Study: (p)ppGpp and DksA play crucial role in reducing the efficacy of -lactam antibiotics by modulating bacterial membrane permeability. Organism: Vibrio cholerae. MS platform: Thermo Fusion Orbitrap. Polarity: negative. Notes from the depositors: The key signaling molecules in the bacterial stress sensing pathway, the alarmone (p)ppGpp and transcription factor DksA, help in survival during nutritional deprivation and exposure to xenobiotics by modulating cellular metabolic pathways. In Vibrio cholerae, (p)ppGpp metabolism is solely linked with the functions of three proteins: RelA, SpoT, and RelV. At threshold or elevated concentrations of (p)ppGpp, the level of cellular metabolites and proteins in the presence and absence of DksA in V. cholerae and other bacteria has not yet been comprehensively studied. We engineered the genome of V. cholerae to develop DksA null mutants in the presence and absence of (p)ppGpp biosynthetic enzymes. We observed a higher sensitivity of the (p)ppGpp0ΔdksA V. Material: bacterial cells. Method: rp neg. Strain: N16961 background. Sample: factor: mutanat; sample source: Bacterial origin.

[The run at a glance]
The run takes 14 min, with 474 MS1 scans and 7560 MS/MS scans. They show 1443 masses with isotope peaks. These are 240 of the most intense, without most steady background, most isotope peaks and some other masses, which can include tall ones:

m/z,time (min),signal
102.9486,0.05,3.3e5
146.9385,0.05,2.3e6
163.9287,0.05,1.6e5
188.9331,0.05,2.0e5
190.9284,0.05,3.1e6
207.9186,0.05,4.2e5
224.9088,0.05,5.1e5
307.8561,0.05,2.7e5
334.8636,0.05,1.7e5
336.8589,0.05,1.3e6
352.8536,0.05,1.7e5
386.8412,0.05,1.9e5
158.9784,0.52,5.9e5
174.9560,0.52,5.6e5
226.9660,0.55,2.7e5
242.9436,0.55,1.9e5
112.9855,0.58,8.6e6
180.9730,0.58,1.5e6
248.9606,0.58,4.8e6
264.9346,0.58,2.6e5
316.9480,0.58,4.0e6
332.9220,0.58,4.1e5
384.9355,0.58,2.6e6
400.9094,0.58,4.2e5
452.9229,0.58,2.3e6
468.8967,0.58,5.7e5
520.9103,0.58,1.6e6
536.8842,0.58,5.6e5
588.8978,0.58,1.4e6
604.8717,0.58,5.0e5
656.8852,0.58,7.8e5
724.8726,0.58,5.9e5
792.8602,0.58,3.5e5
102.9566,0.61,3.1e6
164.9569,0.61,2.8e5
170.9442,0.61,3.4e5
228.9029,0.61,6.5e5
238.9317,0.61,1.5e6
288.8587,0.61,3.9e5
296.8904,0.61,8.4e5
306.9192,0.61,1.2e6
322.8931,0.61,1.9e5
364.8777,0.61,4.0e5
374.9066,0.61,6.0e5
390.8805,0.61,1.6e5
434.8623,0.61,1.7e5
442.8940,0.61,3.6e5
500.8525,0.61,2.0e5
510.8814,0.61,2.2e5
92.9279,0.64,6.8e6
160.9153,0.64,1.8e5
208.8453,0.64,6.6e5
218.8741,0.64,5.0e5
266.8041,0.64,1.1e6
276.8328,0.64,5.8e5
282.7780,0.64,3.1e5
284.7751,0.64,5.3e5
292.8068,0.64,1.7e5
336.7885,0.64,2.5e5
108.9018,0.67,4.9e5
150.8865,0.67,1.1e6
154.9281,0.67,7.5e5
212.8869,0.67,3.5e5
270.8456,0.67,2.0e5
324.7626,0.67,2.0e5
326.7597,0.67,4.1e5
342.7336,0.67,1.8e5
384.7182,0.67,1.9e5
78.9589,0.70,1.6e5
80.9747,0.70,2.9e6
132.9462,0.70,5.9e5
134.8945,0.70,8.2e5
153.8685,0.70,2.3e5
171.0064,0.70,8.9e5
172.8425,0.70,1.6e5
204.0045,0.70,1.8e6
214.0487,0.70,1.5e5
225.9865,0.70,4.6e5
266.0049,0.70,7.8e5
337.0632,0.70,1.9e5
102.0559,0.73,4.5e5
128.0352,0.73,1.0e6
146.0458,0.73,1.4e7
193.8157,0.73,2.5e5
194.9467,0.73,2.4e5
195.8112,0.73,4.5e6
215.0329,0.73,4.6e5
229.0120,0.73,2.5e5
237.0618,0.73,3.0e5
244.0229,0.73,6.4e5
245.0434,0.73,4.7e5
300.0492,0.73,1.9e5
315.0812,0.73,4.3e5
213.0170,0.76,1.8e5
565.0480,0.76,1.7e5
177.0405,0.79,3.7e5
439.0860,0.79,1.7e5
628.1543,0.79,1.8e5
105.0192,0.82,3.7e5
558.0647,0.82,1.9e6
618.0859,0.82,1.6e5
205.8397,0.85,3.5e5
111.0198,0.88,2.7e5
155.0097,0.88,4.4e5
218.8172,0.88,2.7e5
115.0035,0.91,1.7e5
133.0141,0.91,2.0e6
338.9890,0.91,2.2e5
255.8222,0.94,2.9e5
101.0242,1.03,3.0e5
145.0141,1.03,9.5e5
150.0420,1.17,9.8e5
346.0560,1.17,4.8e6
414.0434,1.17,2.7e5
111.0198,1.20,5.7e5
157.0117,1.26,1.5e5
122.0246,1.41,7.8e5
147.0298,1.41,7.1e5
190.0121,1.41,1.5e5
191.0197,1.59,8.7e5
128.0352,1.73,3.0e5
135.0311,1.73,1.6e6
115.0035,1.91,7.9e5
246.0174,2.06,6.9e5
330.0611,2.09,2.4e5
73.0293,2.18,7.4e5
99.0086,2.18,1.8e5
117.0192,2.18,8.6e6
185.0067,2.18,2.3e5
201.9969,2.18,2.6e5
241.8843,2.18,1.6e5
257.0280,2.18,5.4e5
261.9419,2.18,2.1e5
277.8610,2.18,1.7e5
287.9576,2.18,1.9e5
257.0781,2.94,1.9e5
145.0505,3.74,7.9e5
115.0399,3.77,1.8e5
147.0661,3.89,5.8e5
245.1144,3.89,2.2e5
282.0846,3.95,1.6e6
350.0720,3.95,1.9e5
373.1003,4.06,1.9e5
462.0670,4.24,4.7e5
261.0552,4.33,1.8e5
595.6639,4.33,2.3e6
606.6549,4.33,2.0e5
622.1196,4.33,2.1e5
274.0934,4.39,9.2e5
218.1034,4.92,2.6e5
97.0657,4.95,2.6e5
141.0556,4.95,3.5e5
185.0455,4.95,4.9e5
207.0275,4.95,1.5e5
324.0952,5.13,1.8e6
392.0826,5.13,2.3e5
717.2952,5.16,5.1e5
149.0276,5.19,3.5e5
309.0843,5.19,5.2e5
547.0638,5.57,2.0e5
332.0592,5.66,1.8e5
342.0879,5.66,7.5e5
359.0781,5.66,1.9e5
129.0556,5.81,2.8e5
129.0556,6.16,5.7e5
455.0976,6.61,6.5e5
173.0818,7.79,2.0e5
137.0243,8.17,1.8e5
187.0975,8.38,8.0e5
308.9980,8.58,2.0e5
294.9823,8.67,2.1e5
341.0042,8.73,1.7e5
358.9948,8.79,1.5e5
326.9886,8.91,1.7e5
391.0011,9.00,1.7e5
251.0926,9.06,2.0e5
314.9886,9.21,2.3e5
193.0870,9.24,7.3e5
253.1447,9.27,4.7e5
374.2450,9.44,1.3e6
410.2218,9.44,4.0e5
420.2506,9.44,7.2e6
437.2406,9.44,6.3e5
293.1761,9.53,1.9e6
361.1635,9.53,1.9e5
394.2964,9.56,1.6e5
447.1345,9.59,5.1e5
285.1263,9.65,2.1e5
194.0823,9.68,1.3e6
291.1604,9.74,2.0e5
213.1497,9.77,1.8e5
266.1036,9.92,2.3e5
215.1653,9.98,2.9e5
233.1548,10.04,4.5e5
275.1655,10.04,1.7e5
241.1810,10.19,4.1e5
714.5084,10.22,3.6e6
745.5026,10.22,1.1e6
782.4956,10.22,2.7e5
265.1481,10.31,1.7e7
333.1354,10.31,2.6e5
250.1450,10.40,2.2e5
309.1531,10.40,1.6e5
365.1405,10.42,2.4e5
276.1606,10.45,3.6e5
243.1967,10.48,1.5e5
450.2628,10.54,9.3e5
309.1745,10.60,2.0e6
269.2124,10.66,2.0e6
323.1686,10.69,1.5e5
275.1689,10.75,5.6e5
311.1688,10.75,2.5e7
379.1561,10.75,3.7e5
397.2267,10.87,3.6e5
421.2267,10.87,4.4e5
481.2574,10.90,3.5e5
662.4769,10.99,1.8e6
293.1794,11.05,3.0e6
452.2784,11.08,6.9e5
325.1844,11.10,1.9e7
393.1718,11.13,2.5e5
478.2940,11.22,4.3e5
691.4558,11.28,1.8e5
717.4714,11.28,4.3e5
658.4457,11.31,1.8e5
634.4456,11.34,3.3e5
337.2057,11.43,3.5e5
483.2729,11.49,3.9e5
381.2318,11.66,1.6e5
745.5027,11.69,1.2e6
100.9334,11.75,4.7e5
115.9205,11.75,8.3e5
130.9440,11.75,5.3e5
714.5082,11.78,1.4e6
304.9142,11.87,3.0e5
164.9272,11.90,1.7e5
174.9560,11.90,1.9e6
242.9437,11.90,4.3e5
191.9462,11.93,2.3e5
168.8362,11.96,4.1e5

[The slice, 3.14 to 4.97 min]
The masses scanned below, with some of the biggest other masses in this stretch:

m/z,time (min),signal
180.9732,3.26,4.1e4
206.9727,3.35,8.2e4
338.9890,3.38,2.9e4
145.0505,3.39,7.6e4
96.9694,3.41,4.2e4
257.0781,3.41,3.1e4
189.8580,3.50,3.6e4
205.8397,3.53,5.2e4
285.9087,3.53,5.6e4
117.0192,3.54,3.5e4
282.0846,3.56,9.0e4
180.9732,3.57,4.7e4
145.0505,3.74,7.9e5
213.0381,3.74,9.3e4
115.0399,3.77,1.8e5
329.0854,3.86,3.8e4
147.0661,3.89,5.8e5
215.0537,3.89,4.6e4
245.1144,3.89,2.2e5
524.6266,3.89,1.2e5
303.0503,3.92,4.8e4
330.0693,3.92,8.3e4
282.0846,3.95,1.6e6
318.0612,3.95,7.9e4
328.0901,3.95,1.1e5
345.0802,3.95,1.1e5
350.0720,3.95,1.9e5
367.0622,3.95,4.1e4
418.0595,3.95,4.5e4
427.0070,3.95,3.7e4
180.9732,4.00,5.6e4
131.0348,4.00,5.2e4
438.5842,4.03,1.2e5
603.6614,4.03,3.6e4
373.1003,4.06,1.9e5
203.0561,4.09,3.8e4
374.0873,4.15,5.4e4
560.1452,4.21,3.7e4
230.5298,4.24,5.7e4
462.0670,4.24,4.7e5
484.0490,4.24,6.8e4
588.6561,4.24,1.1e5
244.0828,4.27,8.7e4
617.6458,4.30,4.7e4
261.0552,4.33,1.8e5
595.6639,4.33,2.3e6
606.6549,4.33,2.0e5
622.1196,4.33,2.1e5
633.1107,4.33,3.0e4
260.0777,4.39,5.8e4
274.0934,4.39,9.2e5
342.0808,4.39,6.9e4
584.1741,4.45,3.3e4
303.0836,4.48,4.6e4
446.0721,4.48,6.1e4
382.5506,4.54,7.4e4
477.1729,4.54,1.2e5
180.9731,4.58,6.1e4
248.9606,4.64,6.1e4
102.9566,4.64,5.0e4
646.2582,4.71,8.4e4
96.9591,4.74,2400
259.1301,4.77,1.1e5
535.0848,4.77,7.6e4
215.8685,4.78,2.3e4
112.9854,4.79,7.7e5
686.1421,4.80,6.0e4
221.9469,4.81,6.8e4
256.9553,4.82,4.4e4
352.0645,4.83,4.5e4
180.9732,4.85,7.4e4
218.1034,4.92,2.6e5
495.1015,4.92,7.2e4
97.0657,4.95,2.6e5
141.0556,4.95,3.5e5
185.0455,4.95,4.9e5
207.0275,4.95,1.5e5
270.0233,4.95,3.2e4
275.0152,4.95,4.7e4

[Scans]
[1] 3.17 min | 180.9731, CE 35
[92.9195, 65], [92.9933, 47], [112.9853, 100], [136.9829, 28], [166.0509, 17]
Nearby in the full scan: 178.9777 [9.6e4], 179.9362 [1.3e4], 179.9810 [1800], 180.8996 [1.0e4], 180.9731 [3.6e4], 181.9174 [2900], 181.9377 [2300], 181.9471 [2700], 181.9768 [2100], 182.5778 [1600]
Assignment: Composition C3HF3NaO4-; not identified further. Class: Carboxylic acids and derivatives. Another ion of the same compound would help confirm this.
Assigned peaks:
- 136.9829: C2HF3NaO2- (loss of CO2)
- 112.9853: C2F3O2- (loss of CHNaO2)

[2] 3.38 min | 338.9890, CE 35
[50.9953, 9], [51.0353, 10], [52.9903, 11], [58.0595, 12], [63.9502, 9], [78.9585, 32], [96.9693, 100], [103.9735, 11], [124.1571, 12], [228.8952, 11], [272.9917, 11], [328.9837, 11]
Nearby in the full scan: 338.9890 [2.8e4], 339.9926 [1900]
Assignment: Likely formula C6H14O12P2 ([M-H]-, ion C6H13O12P2-).
Assigned peaks:
- 96.9693: H2O4P-
- 78.9585: O3P-
Ranked candidates for C6H14O12P2 [M-H]-:
- Fructose 2,6-bisphosphate, O=P(O)(O)OCC1OC(CO)(OP(=O)(O)O)C(O)C1O, p=0.22
- Fosfructose, O=P(O)(O)OCC1OC(O)(COP(=O)(O)O)C(O)C1O, p=0.15
- 1,6-di-O-phosphono-fructose, O=C(COP(=O)(O)O)C(O)C(O)C(O)COP(=O)(O)O, p=0.10
- Glucose-1,6-diphosphate, O=P(O)(O)OCC1OC(OP(=O)(O)O)C(O)C(O)C1O, p=0.06
- something else, p=0.47

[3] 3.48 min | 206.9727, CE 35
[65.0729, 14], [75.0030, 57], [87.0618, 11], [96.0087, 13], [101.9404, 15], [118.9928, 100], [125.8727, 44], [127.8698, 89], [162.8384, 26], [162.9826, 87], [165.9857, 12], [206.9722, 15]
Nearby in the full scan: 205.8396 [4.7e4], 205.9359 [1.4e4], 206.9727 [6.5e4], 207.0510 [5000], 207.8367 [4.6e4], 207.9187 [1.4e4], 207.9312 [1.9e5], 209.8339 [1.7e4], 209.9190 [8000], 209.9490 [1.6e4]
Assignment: Reads as inorganic or metal-containing ion.

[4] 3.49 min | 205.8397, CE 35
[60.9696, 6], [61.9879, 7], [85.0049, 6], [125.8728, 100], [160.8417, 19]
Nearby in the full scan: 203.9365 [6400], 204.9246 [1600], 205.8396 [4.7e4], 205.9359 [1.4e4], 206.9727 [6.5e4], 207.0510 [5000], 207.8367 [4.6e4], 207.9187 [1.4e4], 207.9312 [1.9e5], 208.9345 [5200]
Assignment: Reads as inorganic or metal-containing ion. A better scan would help confirm this.

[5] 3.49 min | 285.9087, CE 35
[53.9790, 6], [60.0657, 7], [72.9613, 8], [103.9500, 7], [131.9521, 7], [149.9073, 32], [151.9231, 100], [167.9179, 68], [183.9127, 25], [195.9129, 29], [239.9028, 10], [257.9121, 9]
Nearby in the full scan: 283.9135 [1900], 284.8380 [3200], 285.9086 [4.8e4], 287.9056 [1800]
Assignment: Reads as inorganic or metal-containing ion.

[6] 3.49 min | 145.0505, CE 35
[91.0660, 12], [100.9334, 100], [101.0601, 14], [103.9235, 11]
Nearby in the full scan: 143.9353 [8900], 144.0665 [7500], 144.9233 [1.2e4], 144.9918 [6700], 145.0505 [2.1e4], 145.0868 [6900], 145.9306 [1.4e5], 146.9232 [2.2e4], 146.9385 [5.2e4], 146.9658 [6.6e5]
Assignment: Ion formula probably C6H9O4-. Some main peaks are unassigned, so the spectrum may be mixed. The spectrum may be mixed.

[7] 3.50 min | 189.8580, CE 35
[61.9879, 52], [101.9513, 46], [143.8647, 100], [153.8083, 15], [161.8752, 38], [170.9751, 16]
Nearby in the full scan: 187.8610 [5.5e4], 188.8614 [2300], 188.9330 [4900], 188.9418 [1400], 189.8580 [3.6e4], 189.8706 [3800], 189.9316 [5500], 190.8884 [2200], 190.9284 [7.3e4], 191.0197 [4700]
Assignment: Reads as inorganic or metal-containing ion. A better scan would help confirm this.

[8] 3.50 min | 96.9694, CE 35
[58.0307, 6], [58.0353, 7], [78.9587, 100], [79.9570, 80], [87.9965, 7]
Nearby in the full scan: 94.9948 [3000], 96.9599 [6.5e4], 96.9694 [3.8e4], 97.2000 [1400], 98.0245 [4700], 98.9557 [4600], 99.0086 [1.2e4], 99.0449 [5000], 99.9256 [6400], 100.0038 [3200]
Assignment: Reads as inorganic or metal-containing ion. The spectrum may be mixed.

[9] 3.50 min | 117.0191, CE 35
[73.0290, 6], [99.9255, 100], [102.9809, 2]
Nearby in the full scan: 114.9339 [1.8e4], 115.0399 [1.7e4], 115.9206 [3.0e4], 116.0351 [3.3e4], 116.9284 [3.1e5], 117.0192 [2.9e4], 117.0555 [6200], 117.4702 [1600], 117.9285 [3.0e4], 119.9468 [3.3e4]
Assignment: Ion formula probably C4H5O4-. A better scan would help confirm this. Some main peaks are unassigned, so the spectrum may be mixed. The spectrum may be mixed.

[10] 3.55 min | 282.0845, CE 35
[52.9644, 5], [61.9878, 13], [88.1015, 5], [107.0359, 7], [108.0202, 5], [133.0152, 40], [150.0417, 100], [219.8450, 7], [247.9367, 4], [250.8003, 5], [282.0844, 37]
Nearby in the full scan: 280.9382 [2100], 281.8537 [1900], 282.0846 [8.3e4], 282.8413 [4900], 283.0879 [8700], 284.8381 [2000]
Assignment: Composition C10H12N5O5-; not identified further.
Assigned peaks:
- 282.0844: C10H12N5O5- precursor
- 150.0417: C5H4N5O-
- 108.0202: C4H2N3O-
- 107.0359: C4H3N4-

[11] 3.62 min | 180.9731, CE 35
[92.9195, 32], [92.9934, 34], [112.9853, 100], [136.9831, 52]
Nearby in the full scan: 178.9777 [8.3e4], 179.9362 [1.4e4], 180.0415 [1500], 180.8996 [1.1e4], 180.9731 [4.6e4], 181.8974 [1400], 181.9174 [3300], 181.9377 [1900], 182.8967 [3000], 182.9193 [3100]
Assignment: Composition C3HF3NaO4-; not identified further. Another ion of the same compound would help confirm this.
Assigned peaks:
- 136.9831: C2HF3NaO2- (loss of CO2)
- 112.9853: C2F3O2- (loss of CHNaO2)

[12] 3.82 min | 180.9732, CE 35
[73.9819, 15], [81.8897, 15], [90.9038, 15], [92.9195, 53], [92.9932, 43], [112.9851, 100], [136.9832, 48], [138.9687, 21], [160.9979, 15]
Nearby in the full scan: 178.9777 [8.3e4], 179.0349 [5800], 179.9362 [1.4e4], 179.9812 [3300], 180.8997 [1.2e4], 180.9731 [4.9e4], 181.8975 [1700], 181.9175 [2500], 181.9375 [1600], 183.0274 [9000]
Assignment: Composition C3HF3NaO4-; not identified further. Another ion of the same compound would help confirm this.
Assigned peaks:
- 136.9832: C2HF3NaO2- (loss of CO2)
- 112.9851: C2F3O2- (loss of CHNaO2)

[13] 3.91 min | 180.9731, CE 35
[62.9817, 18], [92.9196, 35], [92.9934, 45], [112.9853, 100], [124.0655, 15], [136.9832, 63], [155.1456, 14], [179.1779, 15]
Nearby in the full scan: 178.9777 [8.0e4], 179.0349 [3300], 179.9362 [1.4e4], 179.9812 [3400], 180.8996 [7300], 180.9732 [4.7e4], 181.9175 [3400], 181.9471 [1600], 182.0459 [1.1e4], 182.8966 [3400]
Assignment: Composition C3HF3NaO4-; not identified further. Another ion of the same compound would help confirm this.
Assigned peaks:
- 136.9832: C2HF3NaO2- (loss of CO2)
- 112.9853: C2F3O2- (loss of CHNaO2)

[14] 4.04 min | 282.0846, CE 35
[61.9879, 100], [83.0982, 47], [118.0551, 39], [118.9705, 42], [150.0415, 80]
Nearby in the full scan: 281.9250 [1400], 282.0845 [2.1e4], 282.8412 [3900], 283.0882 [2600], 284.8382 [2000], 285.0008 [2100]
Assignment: Composition C10H12N5O5-; not identified further.
Assigned peaks:
- 150.0415: C5H4N5O-

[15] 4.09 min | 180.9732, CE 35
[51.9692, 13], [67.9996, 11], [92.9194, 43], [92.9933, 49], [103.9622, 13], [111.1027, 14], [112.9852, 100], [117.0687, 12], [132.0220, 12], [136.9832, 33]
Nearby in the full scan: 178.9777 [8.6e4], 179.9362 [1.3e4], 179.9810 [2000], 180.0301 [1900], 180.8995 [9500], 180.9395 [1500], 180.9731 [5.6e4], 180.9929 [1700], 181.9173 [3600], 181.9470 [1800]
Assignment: Composition C3HF3NaO4-; not identified further. Another ion of the same compound would help confirm this.
Assigned peaks:
- 136.9832: C2HF3NaO2- (loss of CO2)
- 112.9852: C2F3O2- (loss of CHNaO2)

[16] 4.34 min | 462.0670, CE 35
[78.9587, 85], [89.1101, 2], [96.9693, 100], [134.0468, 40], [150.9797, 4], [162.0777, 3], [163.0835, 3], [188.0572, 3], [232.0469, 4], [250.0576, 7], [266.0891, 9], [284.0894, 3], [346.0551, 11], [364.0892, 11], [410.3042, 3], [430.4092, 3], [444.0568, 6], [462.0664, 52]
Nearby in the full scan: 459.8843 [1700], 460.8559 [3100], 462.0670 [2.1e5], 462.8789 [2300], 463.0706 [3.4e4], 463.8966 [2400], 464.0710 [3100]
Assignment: C14H18N5O11P, seen as [M-H]-; assigned to N(6)-(1,2-dicarboxyethyl)-AMP, O=C(O)CC(Nc1ncnc2c1ncn2C1OC(COP(=O)(O)O)C(O)C1O)C(=O)O.
Assigned peaks:
- 462.0664: C14H17N5O11P- precursor
- 444.0568: C14H15N5O10P- (loss of H2O)
- 364.0892: C14H14N5O7- from *CC1OC(n2cnc3c(NC(CC(=O)O)C(=O)O)ncnc32)C(O)C1O
- 346.0551: C10H13N5O7P- from *Nc1ncnc2c1ncn2C1OC(COP(=O)(O)O)C(O)C1O
- 266.0891: C10H12N5O4-
- 250.0576: C9H8N5O4- from *n1cnc2c(NC(CC(=O)O)C(=O)O)ncnc21
- 150.9797: C3H4O5P-
- 134.0468: C5H4N5- deprotonated adenine
- 96.9693: H2O4P- dihydrogen phosphate
- 78.9587: O3P- metaphosphate
Ranked candidates for C14H18N5O11P [M-H]-:
- N(6)-(1,2-dicarboxyethyl)-AMP, O=C(O)CC(Nc1ncnc2c1ncn2C1OC(COP(=O)(O)O)C(O)C1O)C(=O)O, p=0.93
- something else, p=0.07

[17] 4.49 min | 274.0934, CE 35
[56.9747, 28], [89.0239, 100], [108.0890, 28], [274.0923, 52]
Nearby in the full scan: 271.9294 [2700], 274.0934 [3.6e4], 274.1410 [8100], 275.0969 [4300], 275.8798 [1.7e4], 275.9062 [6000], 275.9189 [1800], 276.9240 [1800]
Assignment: Composition C11H16NO7-; not identified further.
Assigned peaks:
- 274.0923: C11H16NO7- precursor
- 89.0239: C3H5O3-
Ranked candidates for C11H17NO7 [M-H]-:
- CC(O)=NC1C2OCC(O2)C(O)C1OC(C)C(=O)O, p=0.42
- CC(=O)NC1C2COC(O2)C(O)C1OC(C)C(=O)O, p=0.04
- something else, p=0.54

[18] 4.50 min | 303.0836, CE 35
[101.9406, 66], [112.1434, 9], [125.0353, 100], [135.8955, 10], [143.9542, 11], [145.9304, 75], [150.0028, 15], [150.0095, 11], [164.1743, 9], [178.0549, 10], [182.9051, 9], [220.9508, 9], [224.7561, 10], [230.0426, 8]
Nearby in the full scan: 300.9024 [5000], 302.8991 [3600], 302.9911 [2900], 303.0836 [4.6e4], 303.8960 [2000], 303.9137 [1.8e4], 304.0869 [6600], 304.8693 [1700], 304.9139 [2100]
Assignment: Ion formula probably C11H15N2O8-. The call may need more than this one scan. Some main peaks are unassigned, so the spectrum may be mixed.

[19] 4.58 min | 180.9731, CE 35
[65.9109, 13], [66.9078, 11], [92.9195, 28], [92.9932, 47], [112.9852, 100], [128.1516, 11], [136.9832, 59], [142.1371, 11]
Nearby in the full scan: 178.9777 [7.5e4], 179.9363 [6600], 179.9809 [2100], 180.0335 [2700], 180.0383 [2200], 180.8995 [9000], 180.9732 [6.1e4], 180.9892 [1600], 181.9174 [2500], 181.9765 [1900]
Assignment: Composition C3HF3NaO4-; not identified further. Another ion of the same compound would help confirm this.
Assigned peaks:
- 136.9832: C2HF3NaO2- (loss of CO2)
- 112.9852: C2F3O2- (loss of CHNaO2)

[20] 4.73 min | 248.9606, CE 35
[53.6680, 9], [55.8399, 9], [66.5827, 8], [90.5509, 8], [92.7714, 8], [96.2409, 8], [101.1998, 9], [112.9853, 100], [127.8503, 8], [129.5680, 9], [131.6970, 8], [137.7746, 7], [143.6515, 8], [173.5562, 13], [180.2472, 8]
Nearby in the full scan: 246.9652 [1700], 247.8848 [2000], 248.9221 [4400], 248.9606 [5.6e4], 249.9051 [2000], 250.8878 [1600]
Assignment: Reads as inorganic or metal-containing ion. A better scan would help confirm this.

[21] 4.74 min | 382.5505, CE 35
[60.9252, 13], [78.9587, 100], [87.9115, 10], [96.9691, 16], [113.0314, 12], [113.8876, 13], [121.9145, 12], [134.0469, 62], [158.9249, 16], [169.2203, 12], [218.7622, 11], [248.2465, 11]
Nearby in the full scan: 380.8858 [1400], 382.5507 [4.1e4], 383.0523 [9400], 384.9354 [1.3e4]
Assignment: Reads as inorganic or metal-containing ion.

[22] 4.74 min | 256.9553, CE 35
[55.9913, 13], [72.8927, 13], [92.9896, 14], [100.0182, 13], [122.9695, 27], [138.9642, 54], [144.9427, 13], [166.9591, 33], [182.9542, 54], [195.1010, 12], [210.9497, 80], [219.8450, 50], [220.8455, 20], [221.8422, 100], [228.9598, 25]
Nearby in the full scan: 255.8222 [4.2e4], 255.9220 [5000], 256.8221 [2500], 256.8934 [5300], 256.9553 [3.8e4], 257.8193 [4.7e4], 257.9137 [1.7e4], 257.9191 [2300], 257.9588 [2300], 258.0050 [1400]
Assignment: Reads as inorganic or metal-containing ion.

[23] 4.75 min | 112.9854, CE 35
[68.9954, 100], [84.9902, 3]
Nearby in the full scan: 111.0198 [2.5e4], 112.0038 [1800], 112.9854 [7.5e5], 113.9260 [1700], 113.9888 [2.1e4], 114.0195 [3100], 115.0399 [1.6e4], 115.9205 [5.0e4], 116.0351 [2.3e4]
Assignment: Tentatively Trifluoroacetic acid, O=C(O)C(F)(F)F (C2HF3O2, [M-H]-). Class: Carboxylic acids and derivatives.
Assigned peaks:
- 68.9954: CF3- (loss of CO2)
Ranked candidates for C2HF3O2 [M-H]-:
- Trifluoroacetic acid, O=C(O)C(F)(F)F, p=0.58
- something else, p=0.42

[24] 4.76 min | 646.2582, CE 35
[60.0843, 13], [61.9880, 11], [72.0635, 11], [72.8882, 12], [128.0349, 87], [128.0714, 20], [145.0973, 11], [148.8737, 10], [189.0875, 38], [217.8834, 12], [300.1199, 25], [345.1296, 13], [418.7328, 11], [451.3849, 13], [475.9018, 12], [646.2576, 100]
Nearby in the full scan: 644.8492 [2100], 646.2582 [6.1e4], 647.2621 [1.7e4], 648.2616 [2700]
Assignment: Ion formula probably C26H40N5O14-.
Assigned peaks:
- 646.2576: C26H40N5O14- precursor
- 345.1296: C14H21N2O8-
- 300.1199: C12H18N3O6-
- 189.0875: C7H13N2O4-
- 145.0973: C6H13N2O2-
- 128.0714: C6H10NO2-
- 128.0349: C5H6NO3-

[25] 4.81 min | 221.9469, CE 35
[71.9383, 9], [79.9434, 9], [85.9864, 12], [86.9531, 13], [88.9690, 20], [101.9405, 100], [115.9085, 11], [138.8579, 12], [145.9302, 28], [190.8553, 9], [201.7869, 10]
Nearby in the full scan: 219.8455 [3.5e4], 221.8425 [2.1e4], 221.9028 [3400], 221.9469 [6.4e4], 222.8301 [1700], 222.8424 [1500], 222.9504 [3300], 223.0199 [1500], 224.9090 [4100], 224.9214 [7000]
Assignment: Reads as inorganic or metal-containing ion.

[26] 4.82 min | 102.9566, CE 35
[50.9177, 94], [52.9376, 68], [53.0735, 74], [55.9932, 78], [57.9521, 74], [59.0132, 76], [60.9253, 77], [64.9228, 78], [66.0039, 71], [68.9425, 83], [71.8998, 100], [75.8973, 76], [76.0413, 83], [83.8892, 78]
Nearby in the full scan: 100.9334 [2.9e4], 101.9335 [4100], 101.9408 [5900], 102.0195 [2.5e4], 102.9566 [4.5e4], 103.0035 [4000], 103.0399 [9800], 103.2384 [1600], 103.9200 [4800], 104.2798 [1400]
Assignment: Reads as inorganic or metal-containing ion.

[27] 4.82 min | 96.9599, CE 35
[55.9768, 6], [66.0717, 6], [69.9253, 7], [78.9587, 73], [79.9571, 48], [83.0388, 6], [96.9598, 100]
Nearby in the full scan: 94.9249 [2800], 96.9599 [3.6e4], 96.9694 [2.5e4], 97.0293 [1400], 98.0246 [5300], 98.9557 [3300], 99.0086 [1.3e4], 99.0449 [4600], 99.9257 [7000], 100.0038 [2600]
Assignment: Reads as inorganic or metal-containing ion. A better scan would help confirm this.

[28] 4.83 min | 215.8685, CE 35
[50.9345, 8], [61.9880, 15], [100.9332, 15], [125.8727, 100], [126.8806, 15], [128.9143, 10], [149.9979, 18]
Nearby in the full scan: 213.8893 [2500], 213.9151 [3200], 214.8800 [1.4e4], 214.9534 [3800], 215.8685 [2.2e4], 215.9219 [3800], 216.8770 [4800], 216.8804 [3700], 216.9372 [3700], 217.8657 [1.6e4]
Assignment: Reads as inorganic or metal-containing ion.

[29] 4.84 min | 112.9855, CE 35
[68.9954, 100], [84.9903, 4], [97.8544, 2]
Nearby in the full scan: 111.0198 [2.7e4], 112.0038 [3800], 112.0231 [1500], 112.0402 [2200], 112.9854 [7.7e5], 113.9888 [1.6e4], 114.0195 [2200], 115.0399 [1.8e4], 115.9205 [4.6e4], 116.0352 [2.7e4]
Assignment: Tentatively Trifluoroacetic acid, O=C(O)C(F)(F)F (C2HF3O2, [M-H]-).
Assigned peaks:
- 84.9903: CF3O- (loss of CO)
- 68.9954: CF3- (loss of CO2)
Ranked candidates for C2HF3O2 [M-H]-:
- Trifluoroacetic acid, O=C(O)C(F)(F)F, p=0.51
- something else, p=0.49

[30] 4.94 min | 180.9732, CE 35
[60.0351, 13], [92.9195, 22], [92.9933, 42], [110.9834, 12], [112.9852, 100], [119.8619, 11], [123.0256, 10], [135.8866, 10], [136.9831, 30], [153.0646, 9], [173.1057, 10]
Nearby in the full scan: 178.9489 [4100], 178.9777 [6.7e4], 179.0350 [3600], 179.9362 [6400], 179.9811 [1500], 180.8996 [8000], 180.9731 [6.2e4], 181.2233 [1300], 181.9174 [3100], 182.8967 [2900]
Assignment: Composition C3HF3NaO4-; not identified further. Class: Carboxylic acids and derivatives. Another ion of the same compound would help confirm this.
Assigned peaks:
- 136.9831: C2HF3NaO2- (loss of CO2)
- 112.9852: C2F3O2- (loss of CHNaO2)

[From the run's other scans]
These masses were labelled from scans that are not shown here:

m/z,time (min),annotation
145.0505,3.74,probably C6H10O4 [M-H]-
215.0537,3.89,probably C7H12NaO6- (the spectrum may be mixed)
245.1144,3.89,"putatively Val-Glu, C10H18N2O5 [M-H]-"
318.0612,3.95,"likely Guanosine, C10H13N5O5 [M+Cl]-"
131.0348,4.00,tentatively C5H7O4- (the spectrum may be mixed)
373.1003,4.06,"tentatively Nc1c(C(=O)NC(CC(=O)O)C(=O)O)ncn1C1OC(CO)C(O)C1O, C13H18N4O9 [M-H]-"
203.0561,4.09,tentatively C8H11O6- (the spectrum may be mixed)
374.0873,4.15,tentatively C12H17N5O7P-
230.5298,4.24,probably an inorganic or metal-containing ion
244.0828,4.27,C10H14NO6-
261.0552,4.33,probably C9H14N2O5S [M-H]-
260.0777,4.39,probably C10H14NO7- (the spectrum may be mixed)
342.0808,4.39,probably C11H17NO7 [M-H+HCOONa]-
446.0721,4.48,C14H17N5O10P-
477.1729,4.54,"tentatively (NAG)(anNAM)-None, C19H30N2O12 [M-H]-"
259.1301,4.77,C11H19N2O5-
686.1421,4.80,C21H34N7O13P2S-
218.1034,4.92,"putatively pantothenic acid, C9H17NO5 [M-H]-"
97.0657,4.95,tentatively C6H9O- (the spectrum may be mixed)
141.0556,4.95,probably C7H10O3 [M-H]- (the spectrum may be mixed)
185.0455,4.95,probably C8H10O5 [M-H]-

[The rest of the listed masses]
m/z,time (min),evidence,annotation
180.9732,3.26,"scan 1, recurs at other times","probably C3HF3NaO4- (perhaps background, or a peak's tail)"
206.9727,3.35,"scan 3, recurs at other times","probably an inorganic or metal-containing ion (perhaps background, or a peak's tail)"
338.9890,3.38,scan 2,probably C6H14O12P2 [M-H]-
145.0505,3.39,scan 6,tentatively C6H9O4- (the spectrum may be mixed)
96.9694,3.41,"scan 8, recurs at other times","probably an inorganic or metal-containing ion (perhaps background, or a peak's tail)"
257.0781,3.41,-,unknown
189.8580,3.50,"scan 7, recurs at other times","probably an inorganic or metal-containing ion (perhaps background, or a peak's tail)"
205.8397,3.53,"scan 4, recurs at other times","probably an inorganic or metal-containing ion (perhaps background, or a peak's tail)"
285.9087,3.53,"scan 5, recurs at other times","probably an inorganic or metal-containing ion (perhaps background, or a peak's tail)"
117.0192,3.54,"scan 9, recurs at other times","tentatively C4H5O4- (the spectrum may be mixed) (perhaps background, or a peak's tail)"
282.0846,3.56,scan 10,C10H12N5O5-
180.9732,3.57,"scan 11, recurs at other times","probably C3HF3NaO4- (perhaps background, or a peak's tail)"
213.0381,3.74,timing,probably [M-H+HCOONa]- of the molecule that gives 145.0505 (C6H10O4)
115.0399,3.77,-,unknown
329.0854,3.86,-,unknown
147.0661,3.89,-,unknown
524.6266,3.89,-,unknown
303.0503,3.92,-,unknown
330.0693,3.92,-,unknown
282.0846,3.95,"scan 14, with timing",probably [M-H]- of the molecule that gives 318.0612 (likely Guanosine)
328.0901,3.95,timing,probably [M+HCOO]- of the molecule that gives 318.0612 (likely Guanosine)
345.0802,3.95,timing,probably [M+NO3]- of the molecule that gives 318.0612 (likely Guanosine)
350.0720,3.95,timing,probably [M-H+HCOONa]- of the molecule that gives 318.0612 (likely Guanosine)
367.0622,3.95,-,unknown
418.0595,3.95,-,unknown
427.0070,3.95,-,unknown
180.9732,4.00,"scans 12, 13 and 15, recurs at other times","probably C3HF3NaO4- (perhaps background, or a peak's tail)"
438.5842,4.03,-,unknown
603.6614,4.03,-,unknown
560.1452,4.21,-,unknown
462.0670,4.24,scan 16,"N(6)-(1,2-dicarboxyethyl)-AMP, C14H18N5O11P [M-H]-"
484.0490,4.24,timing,"probably [M+Na-2H]- of the molecule that gives 462.0670 (N(6)-(1,2-dicarboxyethyl)-AMP)"
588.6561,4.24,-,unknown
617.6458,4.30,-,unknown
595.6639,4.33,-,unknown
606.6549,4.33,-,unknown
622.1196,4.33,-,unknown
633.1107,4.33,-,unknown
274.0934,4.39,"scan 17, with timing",probably [M-H]- of the molecule that gives 342.0808 (C11H17NO7)
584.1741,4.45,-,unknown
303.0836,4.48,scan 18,tentatively C11H15N2O8- (the spectrum may be mixed)
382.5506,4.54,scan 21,probably an inorganic or metal-containing ion
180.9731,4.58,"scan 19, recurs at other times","probably C3HF3NaO4- (perhaps background, or a peak's tail)"
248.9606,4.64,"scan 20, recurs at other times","probably an inorganic or metal-containing ion (perhaps background, or a peak's tail)"
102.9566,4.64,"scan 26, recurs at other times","probably an inorganic or metal-containing ion (perhaps background, or a peak's tail)"
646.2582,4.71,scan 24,tentatively C26H40N5O14-
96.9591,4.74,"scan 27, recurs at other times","probably an inorganic or metal-containing ion (perhaps background, or a peak's tail)"
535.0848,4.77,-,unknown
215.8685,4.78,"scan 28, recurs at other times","probably an inorganic or metal-containing ion (perhaps background, or a peak's tail)"
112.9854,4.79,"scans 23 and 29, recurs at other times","tentatively Trifluoroacetic acid, C2HF3O2 [M-H]-, usually a lab contaminant (perhaps background, or a peak's tail)"
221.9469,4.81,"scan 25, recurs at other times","probably an inorganic or metal-containing ion (perhaps background, or a peak's tail)"
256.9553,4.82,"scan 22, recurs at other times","probably an inorganic or metal-containing ion (perhaps background, or a peak's tail)"
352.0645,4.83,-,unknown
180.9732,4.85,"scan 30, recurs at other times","probably C3HF3NaO4- (perhaps background, or a peak's tail)"
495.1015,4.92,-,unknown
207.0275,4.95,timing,probably [M+Na-2H]- of the molecule that gives 185.0455 (C8H10O5)
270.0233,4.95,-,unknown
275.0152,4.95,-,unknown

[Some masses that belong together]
- At 3.74 min, 2 masses probably come from one molecule, C6H10O4: 145.0505 [M-H]- and 213.0381 [M-H+HCOONa]-.
- At 3.95 min, 5 masses probably come from one molecule, likely Guanosine (C10H13N5O5): 318.0612 [M+Cl]-, 282.0846 [M-H]-, 328.0901 [M+HCOO]-, 345.0802 [M+NO3]- and 350.0720 [M-H+HCOONa]-.
- At 4.24 min, 2 masses probably come from one molecule, N(6)-(1,2-dicarboxyethyl)-AMP (C14H18N5O11P): 462.0670 [M-H]- and 484.0490 [M+Na-2H]-.
- At 4.39 min, 2 masses probably come from one molecule, C11H17NO7: 342.0808 [M-H+HCOONa]- and 274.0934 [M-H]-.
- At 4.95 min, 2 masses probably come from one molecule, C8H10O5: 185.0455 [M-H]- and 207.0275 [M+Na-2H]-.